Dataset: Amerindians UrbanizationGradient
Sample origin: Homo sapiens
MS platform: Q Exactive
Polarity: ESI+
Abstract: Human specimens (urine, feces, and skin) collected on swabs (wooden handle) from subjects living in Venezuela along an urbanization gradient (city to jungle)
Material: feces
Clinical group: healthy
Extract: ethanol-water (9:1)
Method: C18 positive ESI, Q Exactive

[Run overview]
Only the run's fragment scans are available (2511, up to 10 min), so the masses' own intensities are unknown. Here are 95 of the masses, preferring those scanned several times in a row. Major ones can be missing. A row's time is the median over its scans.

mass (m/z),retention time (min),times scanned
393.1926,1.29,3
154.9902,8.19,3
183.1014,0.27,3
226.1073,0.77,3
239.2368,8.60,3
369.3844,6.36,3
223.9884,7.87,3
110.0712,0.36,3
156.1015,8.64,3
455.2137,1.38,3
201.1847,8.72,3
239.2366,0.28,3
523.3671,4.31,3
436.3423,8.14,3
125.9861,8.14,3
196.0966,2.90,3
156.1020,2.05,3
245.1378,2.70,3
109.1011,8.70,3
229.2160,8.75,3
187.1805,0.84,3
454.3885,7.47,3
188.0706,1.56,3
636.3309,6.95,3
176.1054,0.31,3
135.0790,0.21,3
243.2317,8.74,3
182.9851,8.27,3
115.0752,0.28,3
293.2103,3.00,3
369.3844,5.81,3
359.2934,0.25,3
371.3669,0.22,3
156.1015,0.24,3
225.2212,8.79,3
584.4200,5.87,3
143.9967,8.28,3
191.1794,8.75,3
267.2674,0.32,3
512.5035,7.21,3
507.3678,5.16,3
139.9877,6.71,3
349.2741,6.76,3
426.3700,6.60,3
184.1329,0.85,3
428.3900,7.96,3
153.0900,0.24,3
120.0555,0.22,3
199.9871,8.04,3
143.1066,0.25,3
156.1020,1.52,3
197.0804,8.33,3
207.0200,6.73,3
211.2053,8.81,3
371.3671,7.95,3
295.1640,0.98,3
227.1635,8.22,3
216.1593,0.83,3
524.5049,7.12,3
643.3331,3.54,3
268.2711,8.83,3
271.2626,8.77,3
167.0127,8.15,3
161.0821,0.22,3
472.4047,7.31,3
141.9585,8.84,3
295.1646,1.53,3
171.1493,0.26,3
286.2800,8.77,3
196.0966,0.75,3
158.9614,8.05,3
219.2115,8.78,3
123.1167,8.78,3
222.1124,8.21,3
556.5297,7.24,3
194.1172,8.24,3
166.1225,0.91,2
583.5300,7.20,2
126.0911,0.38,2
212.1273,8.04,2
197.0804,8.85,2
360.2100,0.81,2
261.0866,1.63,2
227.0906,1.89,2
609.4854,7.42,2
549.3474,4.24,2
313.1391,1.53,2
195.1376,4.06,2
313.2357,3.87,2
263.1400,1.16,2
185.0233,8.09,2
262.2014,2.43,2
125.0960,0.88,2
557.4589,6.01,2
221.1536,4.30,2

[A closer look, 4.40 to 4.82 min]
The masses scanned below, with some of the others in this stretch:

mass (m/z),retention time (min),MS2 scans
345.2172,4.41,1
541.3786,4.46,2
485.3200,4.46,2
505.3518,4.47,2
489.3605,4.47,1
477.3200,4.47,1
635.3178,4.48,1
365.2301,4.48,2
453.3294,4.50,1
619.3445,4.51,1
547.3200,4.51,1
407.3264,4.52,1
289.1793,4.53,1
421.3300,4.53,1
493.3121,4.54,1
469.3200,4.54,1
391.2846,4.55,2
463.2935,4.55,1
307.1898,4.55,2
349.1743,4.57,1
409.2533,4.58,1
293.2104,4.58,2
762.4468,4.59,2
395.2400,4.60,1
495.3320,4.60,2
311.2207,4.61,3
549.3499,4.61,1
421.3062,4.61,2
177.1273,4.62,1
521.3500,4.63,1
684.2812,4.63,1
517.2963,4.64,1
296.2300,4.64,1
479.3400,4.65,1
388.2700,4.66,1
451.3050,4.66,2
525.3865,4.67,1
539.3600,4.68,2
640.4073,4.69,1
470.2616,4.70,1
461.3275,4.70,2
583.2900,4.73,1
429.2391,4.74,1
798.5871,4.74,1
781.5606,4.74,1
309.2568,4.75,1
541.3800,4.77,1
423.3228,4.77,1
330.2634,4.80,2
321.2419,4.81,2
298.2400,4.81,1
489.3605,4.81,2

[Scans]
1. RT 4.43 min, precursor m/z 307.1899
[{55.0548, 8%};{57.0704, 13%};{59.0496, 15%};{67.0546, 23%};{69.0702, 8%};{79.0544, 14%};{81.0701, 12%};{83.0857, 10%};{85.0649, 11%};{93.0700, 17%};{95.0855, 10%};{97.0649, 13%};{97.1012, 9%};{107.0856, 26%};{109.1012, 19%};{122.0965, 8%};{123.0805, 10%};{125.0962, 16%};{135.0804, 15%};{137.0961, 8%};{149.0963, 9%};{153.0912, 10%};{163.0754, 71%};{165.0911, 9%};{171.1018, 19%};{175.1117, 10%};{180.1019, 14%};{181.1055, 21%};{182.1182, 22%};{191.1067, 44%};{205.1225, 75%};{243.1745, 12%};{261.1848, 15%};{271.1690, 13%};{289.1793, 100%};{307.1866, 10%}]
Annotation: The ion is C18H27O4+. Confidence 1.00.
Annotated peaks: m/z 289.1793 C18H25O3+ (H2O lost); m/z 271.1690 C18H23O2+ (2 H2O lost); m/z 261.1848 C17H25O2+ (CH2O2 lost); m/z 243.1745 C17H23O+ (CH2O2 + H2O lost); m/z 205.1225 C13H17O2+; m/z 191.1067 C12H15O2+; m/z 175.1117 C12H15O+; m/z 171.1018 C9H15O3+; m/z 165.0911 C10H13O2+; m/z 163.0754 C10H11O2+; m/z 153.0912 C9H13O2+; m/z 149.0963 C10H13O+; m/z 137.0961 C9H13O+; m/z 135.0804 C9H11O+; m/z 125.0962 C8H13O+; m/z 123.0805 C8H11O+; m/z 109.1012 C8H13+; m/z 107.0856 C8H11+; m/z 97.1012 C7H13+; m/z 97.0649 C6H9O+; m/z 95.0855 C7H11+; m/z 93.0700 C7H9+; m/z 85.0649 C5H9O+; m/z 83.0857 C6H11+; m/z 81.0701 C6H9+; m/z 79.0544 C6H7+; m/z 69.0702 C5H9+; m/z 67.0546 C5H7+; m/z 59.0496 C3H7O+; m/z 57.0704 C4H9+; m/z 55.0548 C4H7+

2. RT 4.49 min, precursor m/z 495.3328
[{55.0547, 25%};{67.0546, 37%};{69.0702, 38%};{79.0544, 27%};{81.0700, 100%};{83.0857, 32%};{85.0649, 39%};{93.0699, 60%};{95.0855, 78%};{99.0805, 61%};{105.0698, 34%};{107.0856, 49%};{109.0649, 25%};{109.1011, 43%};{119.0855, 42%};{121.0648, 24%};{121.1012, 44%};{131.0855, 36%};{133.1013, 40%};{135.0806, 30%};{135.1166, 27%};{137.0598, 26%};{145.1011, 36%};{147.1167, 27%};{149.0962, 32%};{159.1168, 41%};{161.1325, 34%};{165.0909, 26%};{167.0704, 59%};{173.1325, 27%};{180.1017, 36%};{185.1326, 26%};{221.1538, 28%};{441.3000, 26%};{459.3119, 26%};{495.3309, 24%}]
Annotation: The ion is C28H47O7+. Confidence 0.99.
Chance of each structure for C28H46O7 [M+H]+: 0.10 Pladienolide A, CCC(O)C(C)C1OC1CC(C)C=CC=C(C)C1OC(=O)CC(O)CCC(C)(O)C(O)C=CC1C; 0.07 CCC(O)C(C)C1OC1CC(C)C=CC=CC1OC(=O)C(C)C(O)CCC(C)(O)C(O)C=CC1C; 0.04 CCC(O)C(C)C1OC1CC(C)(O)C=CC=C(C)C1OC(=O)CC(O)CCC(C)(O)CC=CC1C; 0.03 CCC(O)C(C)C1OC1CC(C)C=CC=C(C)C1OC(=O)CC(O)CCC(C)(O)CCC(=O)C1C; 0.76 none of these
Annotated peaks: m/z 495.3309 C28H47O7+ (precursor); m/z 459.3119 C28H43O5+ (2 H2O lost); m/z 441.3000 C28H41O4+ (3 H2O lost); m/z 221.1538 C14H21O2+; m/z 185.1326 C14H17+; m/z 173.1325 C13H17+; m/z 167.0704 C9H11O3+; m/z 165.0909 C10H13O2+; m/z 161.1325 C12H17+; m/z 159.1168 C12H15+; m/z 149.0962 C10H13O+; m/z 147.1167 C11H15+; m/z 145.1011 C11H13+; m/z 137.0598 C8H9O2+; m/z 135.0806 C9H11O+; m/z 133.1013 C10H13+; m/z 131.0855 C10H11+; m/z 121.0648 C8H9O+; m/z 119.0855 C9H11+; m/z 109.1011 C8H13+; m/z 109.0649 C7H9O+; m/z 107.0856 C8H11+; m/z 105.0698 C8H9+; m/z 99.0805 C6H11O+; m/z 95.0855 C7H11+; m/z 93.0699 C7H9+; m/z 85.0649 C5H9O+; m/z 83.0857 C6H11+; m/z 81.0700 C6H9+; m/z 79.0544 C6H7+; m/z 69.0702 C5H9+; m/z 67.0546 C5H7+; m/z 55.0547 C4H7+

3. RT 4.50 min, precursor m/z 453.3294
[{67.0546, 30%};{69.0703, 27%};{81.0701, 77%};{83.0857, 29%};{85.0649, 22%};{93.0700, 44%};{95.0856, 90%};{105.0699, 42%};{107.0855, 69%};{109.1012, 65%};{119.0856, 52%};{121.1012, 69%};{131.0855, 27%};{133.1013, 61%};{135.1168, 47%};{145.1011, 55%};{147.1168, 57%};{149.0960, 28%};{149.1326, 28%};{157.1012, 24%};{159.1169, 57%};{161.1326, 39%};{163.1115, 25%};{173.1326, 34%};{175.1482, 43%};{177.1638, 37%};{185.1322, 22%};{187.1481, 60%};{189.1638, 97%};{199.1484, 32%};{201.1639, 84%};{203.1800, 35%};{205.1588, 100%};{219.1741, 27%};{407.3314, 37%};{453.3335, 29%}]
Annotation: Low-mass fragments fit 173.1326 C13H17+, 161.1326 C12H17+, 159.1169 C12H15+, 157.1012 C12H13+, 149.1326 C11H17+, 147.1168 C11H15+, 145.1011 C11H13+, 133.1013 C10H13+, 131.0855 C10H11+, 119.0856 C9H11+, 109.1012 C8H13+, 107.0855 C8H11+, 105.0699 C8H9+, 95.0856 C7H11+, 93.0700 C7H9+, 83.0857 C6H11+, 81.0701 C6H9+, 69.0703 C5H9+, 67.0546 C5H7+. Tentative formulas, best first: C25H45N2O5+ 0.11. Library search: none.

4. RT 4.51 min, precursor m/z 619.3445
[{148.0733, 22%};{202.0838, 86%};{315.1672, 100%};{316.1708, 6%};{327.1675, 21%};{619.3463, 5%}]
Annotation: Likely Stercobilinogen, CCC1C(=O)NC(Cc2[nH]c(Cc3[nH]c(CC4NC(=O)C(C)C4CC)c(C)c3CCC(=O)O)c(CCC(=O)O)c2C)C1C (C33H48N4O6, [M+Na]+). Confidence 0.77.
Chance of each structure for C33H48N4O6 [M+Na]+: 0.77 Stercobilinogen, CCC1C(=O)NC(Cc2[nH]c(Cc3[nH]c(CC4NC(=O)C(C)C4CC)c(C)c3CCC(=O)O)c(CCC(=O)O)c2C)C1C; 0.23 none of these
Annotated peaks: m/z 619.3463 C33H48N4NaO6+ (precursor); m/z 148.0733 C7H11NNaO+

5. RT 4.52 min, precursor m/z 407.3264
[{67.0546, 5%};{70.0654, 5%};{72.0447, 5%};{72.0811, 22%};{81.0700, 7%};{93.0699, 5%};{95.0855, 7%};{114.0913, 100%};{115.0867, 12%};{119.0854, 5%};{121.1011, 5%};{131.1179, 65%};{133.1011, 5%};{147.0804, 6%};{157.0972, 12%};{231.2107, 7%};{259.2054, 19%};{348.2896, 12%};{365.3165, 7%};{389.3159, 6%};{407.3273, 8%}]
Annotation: The ion is C24H43N2O3+. Confidence 0.92.
Annotated peaks: m/z 407.3273 C24H43N2O3+ (precursor); m/z 389.3159 C24H41N2O2+ (H2O lost); m/z 365.3165 C22H41N2O2+ (C2H2O lost); m/z 348.2896 C22H38NO2+ (C2H5NO lost); m/z 259.2054 C18H27O+; m/z 231.2107 C17H27+; m/z 157.0972 C7H13N2O2+; m/z 147.0804 C10H11O+; m/z 133.1011 C10H13+; m/z 131.1179 C6H15N2O+; m/z 119.0854 C9H11+; m/z 115.0867 C5H11N2O+; m/z 114.0913 C6H12NO+; m/z 95.0855 C7H11+; m/z 93.0699 C7H9+; m/z 81.0700 C6H9+; m/z 72.0811 C4H10N+; m/z 72.0447 C3H6NO+; m/z 70.0654 C4H8N+; m/z 67.0546 C5H7+

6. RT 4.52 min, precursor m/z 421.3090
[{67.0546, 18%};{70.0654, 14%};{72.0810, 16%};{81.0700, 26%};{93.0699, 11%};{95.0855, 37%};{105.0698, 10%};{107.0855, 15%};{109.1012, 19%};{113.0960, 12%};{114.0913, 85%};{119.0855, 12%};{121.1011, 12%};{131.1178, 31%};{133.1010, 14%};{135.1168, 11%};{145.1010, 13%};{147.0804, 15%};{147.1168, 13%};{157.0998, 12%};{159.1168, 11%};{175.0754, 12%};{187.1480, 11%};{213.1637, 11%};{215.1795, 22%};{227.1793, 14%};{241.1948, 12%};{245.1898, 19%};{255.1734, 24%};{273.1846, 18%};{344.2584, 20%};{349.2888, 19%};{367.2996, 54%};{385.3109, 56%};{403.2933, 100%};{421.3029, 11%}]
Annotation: Low-mass fragments fit 159.1168 C12H15+, 147.1168 C11H15+, 145.1010 C11H13+, 133.1010 C10H13+, 119.0855 C9H11+, 109.1012 C8H13+, 107.0855 C8H11+, 105.0698 C8H9+, 95.0855 C7H11+, 93.0699 C7H9+, 81.0700 C6H9+, 72.0810 C4H10N+, 70.0654 C4H8N+, 67.0546 C5H7+. No confident formula. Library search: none.

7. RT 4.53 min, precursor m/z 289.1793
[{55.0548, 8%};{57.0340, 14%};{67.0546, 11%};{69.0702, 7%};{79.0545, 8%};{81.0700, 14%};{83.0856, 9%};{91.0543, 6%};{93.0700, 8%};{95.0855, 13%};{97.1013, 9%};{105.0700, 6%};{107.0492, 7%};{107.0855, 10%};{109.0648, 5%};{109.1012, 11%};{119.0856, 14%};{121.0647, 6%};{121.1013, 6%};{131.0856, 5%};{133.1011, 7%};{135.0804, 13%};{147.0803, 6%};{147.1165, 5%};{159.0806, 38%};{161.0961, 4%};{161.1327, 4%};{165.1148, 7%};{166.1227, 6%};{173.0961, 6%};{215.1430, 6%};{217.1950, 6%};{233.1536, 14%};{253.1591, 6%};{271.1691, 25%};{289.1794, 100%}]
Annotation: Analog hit: FA 18:4;O | [M+H-H2O]+ | delta +13.9793 | +O -H2. That gives C18H25O3+. The link is tentative.
Annotated peaks: m/z 289.1794 C18H25O3+ (precursor); m/z 271.1691 C18H23O2+ (H2O lost); m/z 233.1536 C15H21O2+ (C3H4O lost); m/z 173.0961 C12H13O+; m/z 161.1327 C12H17+; m/z 161.0961 C11H13O+; m/z 159.0806 C11H11O+; m/z 147.1165 C11H15+; m/z 147.0803 C10H11O+; m/z 135.0804 C9H11O+; m/z 133.1011 C10H13+; m/z 131.0856 C10H11+; m/z 121.0647 C8H9O+; m/z 119.0856 C9H11+; m/z 109.1012 C8H13+; m/z 109.0648 C7H9O+; m/z 107.0855 C8H11+; m/z 107.0492 C7H7O+; m/z 105.0700 C8H9+; m/z 97.1013 C7H13+; m/z 95.0855 C7H11+; m/z 93.0700 C7H9+; m/z 91.0543 C7H7+; m/z 83.0856 C6H11+; m/z 81.0700 C6H9+; m/z 79.0545 C6H7+; m/z 69.0702 C5H9+; m/z 67.0546 C5H7+; m/z 57.0340 C3H5O+; m/z 55.0548 C4H7+

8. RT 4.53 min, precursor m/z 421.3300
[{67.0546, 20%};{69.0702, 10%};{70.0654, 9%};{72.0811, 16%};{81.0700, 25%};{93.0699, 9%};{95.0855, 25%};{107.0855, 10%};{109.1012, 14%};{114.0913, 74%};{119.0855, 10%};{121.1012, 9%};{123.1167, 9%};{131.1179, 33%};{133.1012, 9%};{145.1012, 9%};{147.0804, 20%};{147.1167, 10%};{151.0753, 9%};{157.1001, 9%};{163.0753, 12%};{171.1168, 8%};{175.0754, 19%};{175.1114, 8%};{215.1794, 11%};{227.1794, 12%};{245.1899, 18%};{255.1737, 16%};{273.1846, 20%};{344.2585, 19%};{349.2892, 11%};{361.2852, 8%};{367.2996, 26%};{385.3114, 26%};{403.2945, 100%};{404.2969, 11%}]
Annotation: The ion is C26H45O4+. Some main peaks are unassigned, so the spectrum may be mixed.

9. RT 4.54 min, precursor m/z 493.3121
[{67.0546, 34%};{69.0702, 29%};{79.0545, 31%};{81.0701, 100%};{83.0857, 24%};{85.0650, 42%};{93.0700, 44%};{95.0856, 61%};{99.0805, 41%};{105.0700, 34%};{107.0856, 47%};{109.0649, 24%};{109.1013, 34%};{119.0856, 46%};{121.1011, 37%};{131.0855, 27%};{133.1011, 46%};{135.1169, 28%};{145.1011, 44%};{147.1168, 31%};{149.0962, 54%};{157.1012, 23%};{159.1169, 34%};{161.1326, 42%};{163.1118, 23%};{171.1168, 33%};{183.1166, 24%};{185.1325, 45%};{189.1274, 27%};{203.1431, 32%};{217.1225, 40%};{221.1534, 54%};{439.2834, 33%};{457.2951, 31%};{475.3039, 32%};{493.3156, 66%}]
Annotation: Tentative composition C28H45O7+. Confidence 0.78.
Annotated peaks: m/z 493.3156 C28H45O7+ (precursor); m/z 475.3039 C28H43O6+ (H2O lost); m/z 457.2951 C28H41O5+ (2 H2O lost); m/z 439.2834 C28H39O4+ (3 H2O lost); m/z 221.1534 C14H21O2+; m/z 217.1225 C14H17O2+; m/z 203.1431 C14H19O+; m/z 189.1274 C13H17O+; m/z 185.1325 C14H17+; m/z 183.1166 C14H15+; m/z 171.1168 C13H15+; m/z 163.1118 C11H15O+; m/z 161.1326 C12H17+; m/z 159.1169 C12H15+; m/z 157.1012 C12H13+; m/z 149.0962 C10H13O+; m/z 147.1168 C11H15+; m/z 145.1011 C11H13+; m/z 133.1011 C10H13+; m/z 131.0855 C10H11+; m/z 119.0856 C9H11+; m/z 109.1013 C8H13+; m/z 109.0649 C7H9O+; m/z 107.0856 C8H11+; m/z 105.0700 C8H9+; m/z 99.0805 C6H11O+; m/z 95.0856 C7H11+; m/z 93.0700 C7H9+; m/z 85.0650 C5H9O+; m/z 83.0857 C6H11+; m/z 81.0701 C6H9+; m/z 79.0545 C6H7+; m/z 69.0702 C5H9+; m/z 67.0546 C5H7+

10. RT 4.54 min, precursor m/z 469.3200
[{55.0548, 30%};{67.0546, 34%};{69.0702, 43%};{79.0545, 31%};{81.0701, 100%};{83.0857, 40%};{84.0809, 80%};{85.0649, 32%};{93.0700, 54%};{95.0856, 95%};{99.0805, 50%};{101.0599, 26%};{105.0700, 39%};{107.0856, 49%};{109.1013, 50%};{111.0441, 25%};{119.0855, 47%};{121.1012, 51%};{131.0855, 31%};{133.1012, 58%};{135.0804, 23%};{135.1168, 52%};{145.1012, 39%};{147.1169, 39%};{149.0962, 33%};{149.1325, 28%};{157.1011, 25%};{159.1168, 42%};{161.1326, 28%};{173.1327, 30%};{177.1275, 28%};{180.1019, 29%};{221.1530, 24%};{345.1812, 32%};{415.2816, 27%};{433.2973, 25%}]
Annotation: Neutral losses: 2 H2O to 433.2973. Low-mass fragments fit 173.1327 C13H17+, 161.1326 C12H17+, 159.1168 C12H15+, 157.1011 C12H13+, 149.1325 C11H17+, 147.1169 C11H15+, 145.1012 C11H13+, 133.1012 C10H13+, 131.0855 C10H11+, 119.0855 C9H11+, 109.1013 C8H13+, 107.0856 C8H11+, 105.0700 C8H9+, 95.0856 C7H11+, 93.0700 C7H9+, 84.0809 C5H10N+, 83.0857 C6H11+, 81.0701 C6H9+, 79.0545 C6H7+, 69.0702 C5H9+, 67.0546 C5H7+, 55.0548 C4H7+. Possible markers: 84.0809 (lysine or pipecolate immonium). Tentative formulas, best first: C32H41N2O+ 0.10. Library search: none.

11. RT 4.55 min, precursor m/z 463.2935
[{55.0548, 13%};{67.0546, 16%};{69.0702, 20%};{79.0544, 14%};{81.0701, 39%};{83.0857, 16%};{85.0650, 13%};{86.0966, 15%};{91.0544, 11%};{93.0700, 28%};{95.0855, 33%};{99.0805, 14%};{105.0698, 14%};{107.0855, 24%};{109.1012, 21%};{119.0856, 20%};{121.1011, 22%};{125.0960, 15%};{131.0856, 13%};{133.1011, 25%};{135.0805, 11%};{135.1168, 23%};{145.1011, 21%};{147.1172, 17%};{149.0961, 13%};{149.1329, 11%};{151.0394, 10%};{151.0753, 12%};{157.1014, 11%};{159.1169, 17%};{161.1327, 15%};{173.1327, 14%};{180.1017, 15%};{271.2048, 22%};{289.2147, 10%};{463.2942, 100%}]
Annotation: Low-mass fragments fit 173.1327 C13H17+, 161.1327 C12H17+, 159.1169 C12H15+, 157.1014 C12H13+, 149.1329 C11H17+, 147.1172 C11H15+, 145.1011 C11H13+, 133.1011 C10H13+, 131.0856 C10H11+, 119.0856 C9H11+, 109.1012 C8H13+, 107.0855 C8H11+, 105.0698 C8H9+, 95.0855 C7H11+, 93.0700 C7H9+, 91.0544 C7H7+, 86.0966 C5H12N+, 83.0857 C6H11+, 81.0701 C6H9+, 79.0544 C6H7+, 69.0702 C5H9+, 67.0546 C5H7+, 55.0548 C4H7+. Possible markers: 91.0544 (benzyl or tropylium), 86.0966 (leucine or isoleucine immonium). Tentative formulas, best first: C29H39N2O3+ 0.09. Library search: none.

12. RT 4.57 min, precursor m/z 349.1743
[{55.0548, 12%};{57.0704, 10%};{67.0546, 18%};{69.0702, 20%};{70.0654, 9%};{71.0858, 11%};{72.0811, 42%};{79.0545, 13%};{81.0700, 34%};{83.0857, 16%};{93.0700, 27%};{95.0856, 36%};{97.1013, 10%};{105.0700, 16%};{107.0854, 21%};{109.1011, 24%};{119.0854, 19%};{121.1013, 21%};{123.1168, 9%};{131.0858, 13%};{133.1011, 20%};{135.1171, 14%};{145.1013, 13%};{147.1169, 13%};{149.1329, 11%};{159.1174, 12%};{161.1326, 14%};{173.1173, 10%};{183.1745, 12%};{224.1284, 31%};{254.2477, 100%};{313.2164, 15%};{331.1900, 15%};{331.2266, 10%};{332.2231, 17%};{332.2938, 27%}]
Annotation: Low-mass fragments fit 161.1326 C12H17+, 159.1174 C12H15+, 149.1329 C11H17+, 147.1169 C11H15+, 145.1013 C11H13+, 133.1011 C10H13+, 131.0858 C10H11+, 123.1168 C9H15+, 119.0854 C9H11+, 109.1011 C8H13+, 107.0854 C8H11+, 105.0700 C8H9+, 97.1013 C7H13+, 95.0856 C7H11+, 93.0700 C7H9+, 83.0857 C6H11+, 81.0700 C6H9+, 79.0545 C6H7+, 72.0811 C4H10N+, 71.0858 C5H11+, 70.0654 C4H8N+, 69.0702 C5H9+, 67.0546 C5H7+, 57.0704 C4H9+, 55.0548 C4H7+. No confident formula. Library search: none.

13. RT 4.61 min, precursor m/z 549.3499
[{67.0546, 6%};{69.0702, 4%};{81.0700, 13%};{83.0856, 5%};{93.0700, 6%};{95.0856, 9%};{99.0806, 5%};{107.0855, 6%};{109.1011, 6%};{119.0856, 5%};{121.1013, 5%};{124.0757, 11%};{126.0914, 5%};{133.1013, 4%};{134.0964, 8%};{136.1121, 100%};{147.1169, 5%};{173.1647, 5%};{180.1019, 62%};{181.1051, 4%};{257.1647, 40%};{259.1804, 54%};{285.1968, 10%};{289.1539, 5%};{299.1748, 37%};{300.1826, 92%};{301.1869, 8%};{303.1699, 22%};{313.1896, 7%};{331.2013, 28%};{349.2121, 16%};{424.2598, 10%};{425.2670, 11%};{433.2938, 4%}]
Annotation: Low-mass fragments fit 136.1121 C9H14N+, 134.0964 C9H12N+, 109.1011 C8H13+, 107.0855 C8H11+, 95.0856 C7H11+, 93.0700 C7H9+, 81.0700 C6H9+, 67.0546 C5H7+. No confident formula. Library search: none.

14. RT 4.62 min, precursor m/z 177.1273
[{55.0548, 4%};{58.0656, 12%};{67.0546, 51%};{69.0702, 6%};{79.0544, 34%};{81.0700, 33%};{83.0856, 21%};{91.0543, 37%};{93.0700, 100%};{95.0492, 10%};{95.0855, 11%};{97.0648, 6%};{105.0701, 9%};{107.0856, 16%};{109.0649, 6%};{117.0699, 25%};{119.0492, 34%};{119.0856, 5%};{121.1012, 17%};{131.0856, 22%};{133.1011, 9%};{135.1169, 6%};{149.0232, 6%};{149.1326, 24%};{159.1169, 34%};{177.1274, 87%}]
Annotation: The ion is C12H17O+. Confidence 1.00.
Annotated peaks: m/z 177.1274 C12H17O+ (precursor); m/z 159.1169 C12H15+ (H2O lost); m/z 149.1326 C11H17+ (CO lost); m/z 133.1011 C10H13+ (C2H4O lost); m/z 131.0856 C10H11+ (C2H6O lost); m/z 119.0856 C9H11+ (C3H6O lost); m/z 119.0492 C8H7O+ (C4H10 lost); m/z 117.0699 C9H9+ (C3H8O lost); m/z 109.0649 C7H9O+ (C5H8 lost); m/z 107.0856 C8H11+ (C4H6O lost); m/z 105.0701 C8H9+ (C4H8O lost); m/z 97.0648 C6H9O+ (C6H8 lost); m/z 95.0855 C7H11+ (C5H6O lost); m/z 95.0492 C6H7O+ (C6H10 lost); m/z 93.0700 C7H9+ (C5H8O lost); m/z 91.0543 C7H7+ (C5H10O lost); m/z 83.0856 C6H11+ (C6H6O lost); m/z 81.0700 C6H9+ (C6H8O lost); m/z 79.0544 C6H7+ (C6H10O lost); m/z 69.0702 C5H9+; m/z 67.0546 C5H7+; m/z 55.0548 C4H7+

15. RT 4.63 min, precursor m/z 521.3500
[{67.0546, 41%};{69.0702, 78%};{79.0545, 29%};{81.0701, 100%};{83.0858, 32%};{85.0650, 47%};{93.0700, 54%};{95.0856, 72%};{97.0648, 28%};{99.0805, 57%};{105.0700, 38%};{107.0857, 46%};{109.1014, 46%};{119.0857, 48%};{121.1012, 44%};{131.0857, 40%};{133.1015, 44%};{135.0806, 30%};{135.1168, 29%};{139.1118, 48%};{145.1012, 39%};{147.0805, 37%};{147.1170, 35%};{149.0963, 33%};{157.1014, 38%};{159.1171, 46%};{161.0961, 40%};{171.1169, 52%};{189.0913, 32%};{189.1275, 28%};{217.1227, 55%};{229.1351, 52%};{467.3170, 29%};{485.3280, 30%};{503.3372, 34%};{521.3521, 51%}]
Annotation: The ion is C30H49O7+. This ion alone may not settle the call. Confidence 0.90.
Annotated peaks: m/z 521.3521 C30H49O7+ (precursor); m/z 503.3372 C30H47O6+ (H2O lost); m/z 485.3280 C30H45O5+ (2 H2O lost); m/z 467.3170 C30H43O4+ (3 H2O lost); m/z 217.1227 C14H17O2+; m/z 189.1275 C13H17O+; m/z 189.0913 C12H13O2+; m/z 171.1169 C13H15+; m/z 161.0961 C11H13O+; m/z 159.1171 C12H15+; m/z 157.1014 C12H13+; m/z 149.0963 C10H13O+; m/z 147.1170 C11H15+; m/z 147.0805 C10H11O+; m/z 145.1012 C11H13+; m/z 139.1118 C9H15O+; m/z 135.0806 C9H11O+; m/z 133.1015 C10H13+; m/z 131.0857 C10H11+; m/z 119.0857 C9H11+; m/z 109.1014 C8H13+; m/z 107.0857 C8H11+; m/z 105.0700 C8H9+; m/z 99.0805 C6H11O+; m/z 97.0648 C6H9O+; m/z 95.0856 C7H11+; m/z 93.0700 C7H9+; m/z 85.0650 C5H9O+; m/z 83.0858 C6H11+; m/z 81.0701 C6H9+; m/z 79.0545 C6H7+; m/z 69.0702 C5H9+; m/z 67.0546 C5H7+

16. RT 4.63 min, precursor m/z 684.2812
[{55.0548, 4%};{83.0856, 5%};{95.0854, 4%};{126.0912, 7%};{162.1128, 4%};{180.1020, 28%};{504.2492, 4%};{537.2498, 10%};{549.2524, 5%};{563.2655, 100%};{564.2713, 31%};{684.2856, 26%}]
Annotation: Low-mass fragments fit 83.0856 C6H11+. Tentative formulas, best first: C39H42NO10+ 0.12. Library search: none.

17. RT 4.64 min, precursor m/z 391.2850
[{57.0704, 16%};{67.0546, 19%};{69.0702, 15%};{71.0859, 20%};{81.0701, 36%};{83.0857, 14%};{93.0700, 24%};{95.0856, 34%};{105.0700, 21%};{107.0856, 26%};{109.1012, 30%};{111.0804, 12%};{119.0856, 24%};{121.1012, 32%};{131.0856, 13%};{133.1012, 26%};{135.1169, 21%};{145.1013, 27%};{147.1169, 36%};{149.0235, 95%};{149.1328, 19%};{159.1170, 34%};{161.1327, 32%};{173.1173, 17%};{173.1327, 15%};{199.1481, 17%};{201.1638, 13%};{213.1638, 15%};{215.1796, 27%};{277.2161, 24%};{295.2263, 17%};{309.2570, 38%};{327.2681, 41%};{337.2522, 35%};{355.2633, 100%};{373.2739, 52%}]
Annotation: The ion is C24H39O4+. Confidence 1.00.
Annotated peaks: m/z 373.2739 C24H37O3+ (H2O lost); m/z 355.2633 C24H35O2+ (2 H2O lost); m/z 337.2522 C24H33O+ (3 H2O lost); m/z 327.2681 C23H35O+ (CH2O2 + H2O lost); m/z 309.2570 C23H33+; m/z 295.2263 C18H31O3+ (C6H8O lost); m/z 277.2161 C18H29O2+; m/z 215.1796 C16H23+; m/z 213.1638 C16H21+; m/z 201.1638 C15H21+; m/z 199.1481 C15H19+; m/z 173.1327 C13H17+; m/z 173.1173 C9H17O3+; m/z 161.1327 C12H17+; m/z 159.1170 C12H15+; m/z 149.1328 C11H17+; m/z 149.0235 C8H5O3+; m/z 147.1169 C11H15+; m/z 145.1013 C11H13+; m/z 133.1012 C10H13+; m/z 131.0856 C10H11+; m/z 119.0856 C9H11+; m/z 111.0804 C7H11O+; m/z 109.1012 C8H13+; m/z 107.0856 C8H11+; m/z 105.0700 C8H9+; m/z 95.0856 C7H11+; m/z 93.0700 C7H9+; m/z 83.0857 C6H11+; m/z 81.0701 C6H9+; m/z 71.0859 C5H11+; m/z 69.0702 C5H9+; m/z 67.0546 C5H7+; m/z 57.0704 C4H9+

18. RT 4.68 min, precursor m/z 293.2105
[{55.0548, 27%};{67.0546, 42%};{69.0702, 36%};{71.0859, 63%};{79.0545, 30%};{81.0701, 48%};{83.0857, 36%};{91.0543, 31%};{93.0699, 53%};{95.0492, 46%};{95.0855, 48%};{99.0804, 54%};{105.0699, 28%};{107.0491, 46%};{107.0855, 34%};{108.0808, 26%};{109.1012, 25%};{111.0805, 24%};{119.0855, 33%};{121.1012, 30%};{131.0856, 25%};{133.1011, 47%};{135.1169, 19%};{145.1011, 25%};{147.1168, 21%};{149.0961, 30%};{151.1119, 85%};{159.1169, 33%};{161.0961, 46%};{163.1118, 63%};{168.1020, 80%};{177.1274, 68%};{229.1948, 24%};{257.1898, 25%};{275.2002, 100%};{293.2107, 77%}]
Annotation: The ion is C18H29O3+. Confidence 1.00.
Annotated peaks: m/z 293.2107 C18H29O3+ (precursor); m/z 275.2002 C18H27O2+ (H2O lost); m/z 257.1898 C18H25O+ (2 H2O lost); m/z 229.1948 C17H25+ (CH2O2 + H2O lost); m/z 177.1274 C12H17O+; m/z 163.1118 C11H15O+; m/z 161.0961 C11H13O+; m/z 159.1169 C12H15+; m/z 151.1119 C10H15O+; m/z 149.0961 C10H13O+; m/z 147.1168 C11H15+; m/z 145.1011 C11H13+; m/z 133.1011 C10H13+; m/z 131.0856 C10H11+; m/z 119.0855 C9H11+; m/z 111.0805 C7H11O+; m/z 109.1012 C8H13+; m/z 107.0855 C8H11+; m/z 107.0491 C7H7O+; m/z 105.0699 C8H9+; m/z 99.0804 C6H11O+; m/z 95.0855 C7H11+; m/z 95.0492 C6H7O+; m/z 93.0699 C7H9+; m/z 91.0543 C7H7+; m/z 83.0857 C6H11+; m/z 81.0701 C6H9+; m/z 79.0545 C6H7+; m/z 71.0859 C5H11+; m/z 69.0702 C5H9+; m/z 67.0546 C5H7+; m/z 55.0548 C4H7+

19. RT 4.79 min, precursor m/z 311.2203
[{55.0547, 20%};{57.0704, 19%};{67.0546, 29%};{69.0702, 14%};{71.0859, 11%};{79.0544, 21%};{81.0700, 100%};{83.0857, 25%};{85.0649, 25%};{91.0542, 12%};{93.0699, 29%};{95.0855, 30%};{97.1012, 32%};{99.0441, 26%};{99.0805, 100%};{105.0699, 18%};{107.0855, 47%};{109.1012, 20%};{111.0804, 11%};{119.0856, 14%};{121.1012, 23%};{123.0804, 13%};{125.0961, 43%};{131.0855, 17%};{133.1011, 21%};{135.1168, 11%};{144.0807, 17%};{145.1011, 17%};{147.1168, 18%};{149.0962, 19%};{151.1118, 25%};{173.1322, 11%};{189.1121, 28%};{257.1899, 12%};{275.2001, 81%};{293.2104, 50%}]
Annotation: The ion is C18H31O4+. Confidence 1.00.
Annotated peaks: m/z 293.2104 C18H29O3+ (H2O lost); m/z 275.2001 C18H27O2+ (2 H2O lost); m/z 257.1899 C18H25O+ (3 H2O lost); m/z 189.1121 C9H17O4+; m/z 151.1118 C10H15O+; m/z 149.0962 C10H13O+; m/z 147.1168 C11H15+; m/z 145.1011 C11H13+; m/z 133.1011 C10H13+; m/z 131.0855 C10H11+; m/z 125.0961 C8H13O+; m/z 123.0804 C8H11O+; m/z 119.0856 C9H11+; m/z 111.0804 C7H11O+; m/z 109.1012 C8H13+; m/z 107.0855 C8H11+; m/z 105.0699 C8H9+; m/z 99.0805 C6H11O+; m/z 99.0441 C5H7O2+; m/z 97.1012 C7H13+; m/z 95.0855 C7H11+; m/z 93.0699 C7H9+; m/z 91.0542 C7H7+; m/z 85.0649 C5H9O+; m/z 83.0857 C6H11+; m/z 81.0700 C6H9+; m/z 79.0544 C6H7+; m/z 71.0859 C5H11+; m/z 69.0702 C5H9+; m/z 67.0546 C5H7+; m/z 57.0704 C4H9+; m/z 55.0547 C4H7+

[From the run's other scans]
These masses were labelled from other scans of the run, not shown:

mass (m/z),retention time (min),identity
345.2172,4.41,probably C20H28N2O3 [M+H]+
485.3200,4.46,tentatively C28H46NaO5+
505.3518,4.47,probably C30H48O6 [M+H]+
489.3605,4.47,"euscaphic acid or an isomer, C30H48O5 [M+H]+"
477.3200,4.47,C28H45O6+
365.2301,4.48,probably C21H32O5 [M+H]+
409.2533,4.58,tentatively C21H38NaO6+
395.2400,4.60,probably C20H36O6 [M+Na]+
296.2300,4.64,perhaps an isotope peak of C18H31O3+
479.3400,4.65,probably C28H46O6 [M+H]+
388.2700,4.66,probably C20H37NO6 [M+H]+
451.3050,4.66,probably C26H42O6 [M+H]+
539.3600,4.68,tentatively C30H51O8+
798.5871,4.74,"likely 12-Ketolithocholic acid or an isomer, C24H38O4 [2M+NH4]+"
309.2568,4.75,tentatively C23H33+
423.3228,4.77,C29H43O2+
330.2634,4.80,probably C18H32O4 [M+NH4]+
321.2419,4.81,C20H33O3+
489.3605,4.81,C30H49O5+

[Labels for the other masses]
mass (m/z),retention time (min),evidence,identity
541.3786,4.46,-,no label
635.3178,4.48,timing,probably [M+K]+ of the molecule that gives 619.3445 (likely Stercobilinogen)
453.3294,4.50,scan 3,no label
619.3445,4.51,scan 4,"likely Stercobilinogen, C33H48N4O6 [M+Na]+"
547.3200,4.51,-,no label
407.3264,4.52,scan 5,C24H43N2O3+
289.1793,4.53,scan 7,C18H25O3+
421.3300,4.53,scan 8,probably C26H45O4+ (the spectrum may be mixed)
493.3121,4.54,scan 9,tentatively C28H45O7+
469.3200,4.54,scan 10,no label
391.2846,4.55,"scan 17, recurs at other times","C24H39O4+ (perhaps background, or a peak's tail)"
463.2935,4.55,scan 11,no label
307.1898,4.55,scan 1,C18H27O4+
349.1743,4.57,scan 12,no label
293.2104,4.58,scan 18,C18H29O3+
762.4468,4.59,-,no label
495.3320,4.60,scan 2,C28H47O7+
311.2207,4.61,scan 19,C18H31O4+
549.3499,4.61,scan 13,no label
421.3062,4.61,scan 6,no label
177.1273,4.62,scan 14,C12H17O+
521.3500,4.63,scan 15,probably C30H49O7+
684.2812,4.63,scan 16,no label
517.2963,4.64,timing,probably [M+K]+ of the molecule that gives 479.3400 (C28H46O6)
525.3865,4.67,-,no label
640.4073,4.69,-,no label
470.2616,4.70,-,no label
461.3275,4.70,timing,probably [M+H-H2O]+ of the molecule that gives 479.3400 (C28H46O6)
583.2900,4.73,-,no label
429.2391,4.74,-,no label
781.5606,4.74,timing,probably [2M+H]+ of the molecule that gives 798.5871 (likely 12-Ketolithocholic acid or an isomer)
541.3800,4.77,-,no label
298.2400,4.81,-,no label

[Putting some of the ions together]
- At 4.51 min, 2 masses probably come from one molecule, likely Stercobilinogen (C33H48N4O6): 619.3445 [M+Na]+ and 635.3178 [M+K]+.
- At 4.65 min, 3 masses probably come from one molecule, C28H46O6: 479.3400 [M+H]+, 517.2963 [M+K]+ and 461.3275 [M+H-H2O]+.
- At 4.74 min, 2 masses probably come from one molecule, likely 12-Ketolithocholic acid or an isomer (C24H38O4): 798.5871 [2M+NH4]+ and 781.5606 [2M+H]+.